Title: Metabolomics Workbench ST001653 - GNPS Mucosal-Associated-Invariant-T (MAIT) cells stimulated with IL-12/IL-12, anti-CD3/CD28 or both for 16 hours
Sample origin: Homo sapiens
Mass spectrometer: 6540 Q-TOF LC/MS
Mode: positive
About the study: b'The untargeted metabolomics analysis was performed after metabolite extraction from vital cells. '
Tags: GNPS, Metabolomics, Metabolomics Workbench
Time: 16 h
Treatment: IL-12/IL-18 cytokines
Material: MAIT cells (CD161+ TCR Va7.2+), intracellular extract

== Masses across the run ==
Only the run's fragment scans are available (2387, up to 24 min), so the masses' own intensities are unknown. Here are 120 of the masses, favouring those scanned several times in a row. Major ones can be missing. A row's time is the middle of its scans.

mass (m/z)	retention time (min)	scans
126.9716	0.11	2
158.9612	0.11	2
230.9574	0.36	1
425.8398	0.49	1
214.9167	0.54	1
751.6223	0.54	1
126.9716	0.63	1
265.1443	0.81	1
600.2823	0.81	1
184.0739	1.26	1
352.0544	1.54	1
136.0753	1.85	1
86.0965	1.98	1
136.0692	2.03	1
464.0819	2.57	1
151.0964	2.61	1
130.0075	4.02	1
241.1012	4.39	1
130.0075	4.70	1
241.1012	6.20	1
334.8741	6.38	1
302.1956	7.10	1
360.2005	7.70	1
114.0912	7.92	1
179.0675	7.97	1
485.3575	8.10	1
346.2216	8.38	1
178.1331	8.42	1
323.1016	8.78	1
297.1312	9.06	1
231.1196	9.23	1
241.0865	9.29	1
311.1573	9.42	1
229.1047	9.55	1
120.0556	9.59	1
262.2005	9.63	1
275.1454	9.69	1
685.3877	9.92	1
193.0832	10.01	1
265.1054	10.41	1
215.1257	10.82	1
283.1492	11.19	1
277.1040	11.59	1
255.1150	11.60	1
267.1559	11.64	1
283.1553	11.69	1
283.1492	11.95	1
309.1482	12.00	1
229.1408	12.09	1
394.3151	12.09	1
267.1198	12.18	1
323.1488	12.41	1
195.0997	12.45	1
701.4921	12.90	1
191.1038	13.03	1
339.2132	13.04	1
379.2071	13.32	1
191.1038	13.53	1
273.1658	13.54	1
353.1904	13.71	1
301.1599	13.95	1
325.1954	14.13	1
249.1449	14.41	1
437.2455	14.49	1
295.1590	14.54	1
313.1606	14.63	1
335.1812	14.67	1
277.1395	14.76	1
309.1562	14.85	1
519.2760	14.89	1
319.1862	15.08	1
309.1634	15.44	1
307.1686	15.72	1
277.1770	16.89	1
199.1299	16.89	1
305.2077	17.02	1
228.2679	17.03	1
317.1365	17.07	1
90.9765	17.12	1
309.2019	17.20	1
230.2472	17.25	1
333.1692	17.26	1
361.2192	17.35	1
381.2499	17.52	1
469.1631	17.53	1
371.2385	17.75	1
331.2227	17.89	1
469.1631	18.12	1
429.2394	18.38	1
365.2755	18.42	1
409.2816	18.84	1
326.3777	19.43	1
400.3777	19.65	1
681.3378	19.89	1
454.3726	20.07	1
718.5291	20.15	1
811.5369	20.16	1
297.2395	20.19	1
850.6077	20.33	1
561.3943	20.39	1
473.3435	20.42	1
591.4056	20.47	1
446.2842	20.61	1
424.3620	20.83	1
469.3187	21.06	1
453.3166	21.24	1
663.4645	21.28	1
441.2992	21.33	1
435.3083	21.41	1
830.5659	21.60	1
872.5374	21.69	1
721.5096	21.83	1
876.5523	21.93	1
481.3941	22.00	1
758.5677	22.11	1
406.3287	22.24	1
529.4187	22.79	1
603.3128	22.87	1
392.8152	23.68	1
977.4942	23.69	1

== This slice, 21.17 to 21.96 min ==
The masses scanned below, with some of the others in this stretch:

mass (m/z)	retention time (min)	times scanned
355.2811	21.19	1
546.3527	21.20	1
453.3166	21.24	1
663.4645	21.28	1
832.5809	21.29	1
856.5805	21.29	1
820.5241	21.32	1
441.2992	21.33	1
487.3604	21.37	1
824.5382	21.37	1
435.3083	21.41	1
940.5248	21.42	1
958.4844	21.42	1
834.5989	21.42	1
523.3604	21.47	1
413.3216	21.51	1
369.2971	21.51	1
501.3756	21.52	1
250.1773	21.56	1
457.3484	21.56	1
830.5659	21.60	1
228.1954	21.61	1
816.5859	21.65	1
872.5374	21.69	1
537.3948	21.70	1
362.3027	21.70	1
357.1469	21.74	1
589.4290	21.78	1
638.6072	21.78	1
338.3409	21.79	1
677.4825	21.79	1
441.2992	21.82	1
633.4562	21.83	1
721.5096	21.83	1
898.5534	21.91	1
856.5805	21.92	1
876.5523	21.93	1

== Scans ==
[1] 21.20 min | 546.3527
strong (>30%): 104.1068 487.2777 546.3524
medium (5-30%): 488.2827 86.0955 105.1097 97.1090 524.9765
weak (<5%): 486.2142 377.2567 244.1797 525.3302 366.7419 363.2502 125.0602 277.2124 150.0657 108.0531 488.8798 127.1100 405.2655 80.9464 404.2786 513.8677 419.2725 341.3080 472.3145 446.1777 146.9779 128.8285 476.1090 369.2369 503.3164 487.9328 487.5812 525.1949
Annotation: Tentatively the lipid LPC 18:0 (C26H54NO7P, [M+Na]+).
Assigned peaks:
- 546.3524 precursor
- 487.2777 C23H45NaO7P+ (C3H9N lost)
- 104.1068 C5H14NO+
- 86.0955 C5H12N+

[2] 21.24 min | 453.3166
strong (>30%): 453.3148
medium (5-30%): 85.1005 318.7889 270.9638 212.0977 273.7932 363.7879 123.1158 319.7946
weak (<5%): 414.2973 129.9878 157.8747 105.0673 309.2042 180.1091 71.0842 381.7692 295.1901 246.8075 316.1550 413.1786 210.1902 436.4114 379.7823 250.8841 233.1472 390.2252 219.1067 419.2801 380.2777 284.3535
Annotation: Unknown.

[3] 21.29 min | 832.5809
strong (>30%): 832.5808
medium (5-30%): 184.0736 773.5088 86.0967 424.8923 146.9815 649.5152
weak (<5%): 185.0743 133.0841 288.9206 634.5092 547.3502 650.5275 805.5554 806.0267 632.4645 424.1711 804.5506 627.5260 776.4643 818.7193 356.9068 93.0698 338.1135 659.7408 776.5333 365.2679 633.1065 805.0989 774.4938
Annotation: Best ion formula, uncertain: C46H84NNaO8P+.
Assigned peaks:
- 832.5808 precursor
- 805.5554 C44H81NNaO8P+•
- 804.5506 C44H80NNaO8P+ (C2H4 lost)
- 773.5088 C43H75NaO8P+ (C3H9N lost)
- 547.3502 C30H53NaO5P+
- 146.9815 C2H5NaO4P+
- 93.0698 C7H9+
- 86.0967 C5H12N+

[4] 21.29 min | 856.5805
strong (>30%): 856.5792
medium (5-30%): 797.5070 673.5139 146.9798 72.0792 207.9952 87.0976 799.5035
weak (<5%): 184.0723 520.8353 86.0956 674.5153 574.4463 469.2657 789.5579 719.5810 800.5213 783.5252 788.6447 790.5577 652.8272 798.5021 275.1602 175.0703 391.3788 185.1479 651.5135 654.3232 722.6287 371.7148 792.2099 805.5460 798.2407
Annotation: Probably PC 40:6, C48H84NO8P, as [M+Na]+.
Assigned peaks:
- 856.5792 precursor
- 800.5213 C44H76NNaO8P+ (C4H8 lost)
- 798.5021 C44H74NNaO8P+ (C4H10 lost)
- 797.5070 C45H75NaO8P+ (C3H9N lost)
- 783.5252 C45H77NaO7P+ (C3H7NO lost)
- 275.1602 C15H24NaO3+
- 86.0956 C5H12N+

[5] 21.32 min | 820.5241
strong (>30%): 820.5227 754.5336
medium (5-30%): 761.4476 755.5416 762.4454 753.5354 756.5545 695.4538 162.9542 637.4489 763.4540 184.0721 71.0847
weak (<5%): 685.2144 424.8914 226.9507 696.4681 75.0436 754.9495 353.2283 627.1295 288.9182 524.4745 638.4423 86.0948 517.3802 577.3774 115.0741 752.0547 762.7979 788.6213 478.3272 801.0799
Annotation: Mass differences fit C3H9N to 761.4476.

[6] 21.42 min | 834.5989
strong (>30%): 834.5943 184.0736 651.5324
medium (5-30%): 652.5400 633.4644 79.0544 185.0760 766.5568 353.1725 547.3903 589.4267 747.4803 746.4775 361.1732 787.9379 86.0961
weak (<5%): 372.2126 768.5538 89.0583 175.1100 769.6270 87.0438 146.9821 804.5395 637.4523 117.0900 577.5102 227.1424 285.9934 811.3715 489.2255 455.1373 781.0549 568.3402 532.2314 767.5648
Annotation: Probably PC 40:6, C48H84NO8P, as [M+H]+.
Assigned peaks:
- 834.5943 precursor
- 768.5538 C43H79NO8P+ (C5H6 lost)
- 652.5400 C39H75NO4P+
- 633.4644 C38H66O5P+
- 568.3402 C30H51NO7P+
- 547.3903 C33H56O4P+
- 372.2126 C15H35NO7P+
- 227.1424 C16H19O+
- 184.0736 C5H15NO4P+
- 117.0900 C6H13O2+
- 87.0438 C4H7O2+
- 86.0961 C5H12N+
- 79.0544 C6H7+

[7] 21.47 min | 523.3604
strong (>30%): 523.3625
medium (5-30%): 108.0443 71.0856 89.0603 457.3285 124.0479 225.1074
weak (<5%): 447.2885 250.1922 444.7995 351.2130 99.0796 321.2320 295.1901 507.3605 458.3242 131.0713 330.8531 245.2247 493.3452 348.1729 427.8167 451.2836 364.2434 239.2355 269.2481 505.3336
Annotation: Best ion formula, uncertain: C30H51O7+. A better scan would help confirm this.

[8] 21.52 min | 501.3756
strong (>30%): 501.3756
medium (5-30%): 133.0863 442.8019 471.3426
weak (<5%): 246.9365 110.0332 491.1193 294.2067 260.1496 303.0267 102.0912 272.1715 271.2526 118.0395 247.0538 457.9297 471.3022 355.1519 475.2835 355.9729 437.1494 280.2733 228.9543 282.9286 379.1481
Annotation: Not annotated.

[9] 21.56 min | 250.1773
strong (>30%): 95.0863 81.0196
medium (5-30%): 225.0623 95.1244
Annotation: Composition C13H25NNaO2+; not identified further. Another ion of the same compound would help confirm this.
Assigned peaks:
- 95.0863 C7H11+

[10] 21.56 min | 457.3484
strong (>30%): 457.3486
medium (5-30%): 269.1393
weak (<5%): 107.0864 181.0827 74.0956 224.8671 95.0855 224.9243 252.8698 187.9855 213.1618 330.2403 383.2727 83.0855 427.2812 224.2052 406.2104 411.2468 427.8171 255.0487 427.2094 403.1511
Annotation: Unknown.

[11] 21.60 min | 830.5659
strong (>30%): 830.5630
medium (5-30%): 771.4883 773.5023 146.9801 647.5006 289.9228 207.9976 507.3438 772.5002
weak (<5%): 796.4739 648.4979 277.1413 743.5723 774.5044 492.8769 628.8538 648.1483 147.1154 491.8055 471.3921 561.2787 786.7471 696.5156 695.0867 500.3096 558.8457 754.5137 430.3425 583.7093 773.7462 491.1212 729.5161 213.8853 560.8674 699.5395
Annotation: Probably PC O-38:6;O, C46H82NO8P, as [M+Na]+.

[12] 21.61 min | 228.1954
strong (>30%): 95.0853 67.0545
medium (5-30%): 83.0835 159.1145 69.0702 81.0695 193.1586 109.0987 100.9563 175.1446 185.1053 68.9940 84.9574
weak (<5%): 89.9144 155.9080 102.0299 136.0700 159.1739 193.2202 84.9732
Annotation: Composition C13H26NO2+; not identified further.
Assigned peaks:
- 193.1586 C13H21O+ (H2O + NH3 lost)
- 95.0853 C7H11+
- 81.0695 C6H9+
- 69.0702 C5H9+
- 67.0545 C5H7+

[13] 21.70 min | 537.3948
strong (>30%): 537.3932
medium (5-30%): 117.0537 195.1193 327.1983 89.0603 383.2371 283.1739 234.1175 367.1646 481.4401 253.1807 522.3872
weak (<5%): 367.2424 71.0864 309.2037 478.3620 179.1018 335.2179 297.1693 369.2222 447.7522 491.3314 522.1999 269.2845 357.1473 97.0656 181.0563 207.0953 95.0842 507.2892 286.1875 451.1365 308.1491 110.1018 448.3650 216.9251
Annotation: Unassigned.

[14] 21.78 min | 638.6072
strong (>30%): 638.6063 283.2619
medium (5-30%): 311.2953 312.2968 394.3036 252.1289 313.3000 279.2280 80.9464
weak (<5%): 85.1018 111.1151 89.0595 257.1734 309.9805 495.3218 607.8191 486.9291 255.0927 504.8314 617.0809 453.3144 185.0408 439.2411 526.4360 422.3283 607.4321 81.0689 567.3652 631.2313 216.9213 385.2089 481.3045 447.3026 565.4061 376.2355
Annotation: Best ion formula, uncertain: C40H80NO4+.
Assigned peaks:
- 638.6063 precursor
- 311.2953 C20H39O2+
- 283.2619 C18H35O2+
- 257.1734 C14H25O4+
- 85.1018 C6H13+
- 81.0689 C6H9+

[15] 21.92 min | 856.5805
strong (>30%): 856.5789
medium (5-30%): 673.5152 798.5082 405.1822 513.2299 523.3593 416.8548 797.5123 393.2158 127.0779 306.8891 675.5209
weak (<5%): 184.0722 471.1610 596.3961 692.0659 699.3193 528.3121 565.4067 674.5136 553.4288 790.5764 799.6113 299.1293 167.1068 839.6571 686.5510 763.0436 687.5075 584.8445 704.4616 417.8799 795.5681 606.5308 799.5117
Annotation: Best ion formula, uncertain: C48H84NNaO8P+.

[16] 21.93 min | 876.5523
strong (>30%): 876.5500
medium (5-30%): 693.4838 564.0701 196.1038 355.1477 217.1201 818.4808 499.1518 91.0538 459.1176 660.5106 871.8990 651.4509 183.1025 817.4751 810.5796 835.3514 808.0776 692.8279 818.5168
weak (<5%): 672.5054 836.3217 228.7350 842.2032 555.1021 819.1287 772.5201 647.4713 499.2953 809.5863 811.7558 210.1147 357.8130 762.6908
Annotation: Probably PC 42:10, C50H80NO8P, as [M+Na]+. A better scan would help confirm this.
Assigned peaks:
- 876.5500 precursor
- 818.5168 C48H76NaO7P+•
- 818.4808 C47H72NaO8P+•
- 817.4751 C47H71NaO8P+ (C3H9N lost)
- 772.5201 C43H76NNaO7P+
- 499.1518 C26H28O8P+
- 217.1201 C12H18NaO2+
- 91.0538 C7H7+

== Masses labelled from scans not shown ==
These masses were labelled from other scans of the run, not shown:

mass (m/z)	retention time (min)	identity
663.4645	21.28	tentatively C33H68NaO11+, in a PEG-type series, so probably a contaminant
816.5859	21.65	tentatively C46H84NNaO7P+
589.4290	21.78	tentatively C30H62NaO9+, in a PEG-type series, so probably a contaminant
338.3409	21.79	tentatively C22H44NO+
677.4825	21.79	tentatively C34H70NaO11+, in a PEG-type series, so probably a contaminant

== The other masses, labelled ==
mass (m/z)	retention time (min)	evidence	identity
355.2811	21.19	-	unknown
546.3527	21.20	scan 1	tentatively LPC 18:0, C26H54NO7P [M+Na]+
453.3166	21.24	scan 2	unknown
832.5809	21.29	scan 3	tentatively C46H84NNaO8P+
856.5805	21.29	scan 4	likely PC 40:6, C48H84NO8P [M+Na]+
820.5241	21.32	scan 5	unknown
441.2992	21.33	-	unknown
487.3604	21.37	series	likely a PEG-type polymer or detergent, in a series with steps of C2H4O
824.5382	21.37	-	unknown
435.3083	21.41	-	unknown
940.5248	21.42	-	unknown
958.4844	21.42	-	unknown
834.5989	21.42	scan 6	likely PC 40:6, C48H84NO8P [M+H]+
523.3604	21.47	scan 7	tentatively C30H51O7+
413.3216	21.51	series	likely a PEG-type polymer or detergent, in a series with steps of C2H4O
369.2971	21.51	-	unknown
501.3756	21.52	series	likely a PEG-type polymer or detergent, in a series with steps of C2H4O
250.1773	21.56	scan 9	probably C13H25NNaO2+
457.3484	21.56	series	likely a PEG-type polymer or detergent, in a series with steps of C2H4O
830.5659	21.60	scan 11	likely PC O-38:6;O, C46H82NO8P [M+Na]+
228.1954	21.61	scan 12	C13H26NO2+
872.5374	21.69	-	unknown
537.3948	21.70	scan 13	unknown
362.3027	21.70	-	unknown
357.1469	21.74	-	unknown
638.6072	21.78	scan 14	tentatively C40H80NO4+
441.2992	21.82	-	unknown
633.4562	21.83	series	likely a PEG-type polymer or detergent, in a series with steps of C2H4O
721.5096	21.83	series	likely a PEG-type polymer or detergent, in a series with steps of C2H4O
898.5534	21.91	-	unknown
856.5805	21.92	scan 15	tentatively C48H84NNaO8P+
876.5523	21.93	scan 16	likely PC 42:10, C50H80NO8P [M+Na]+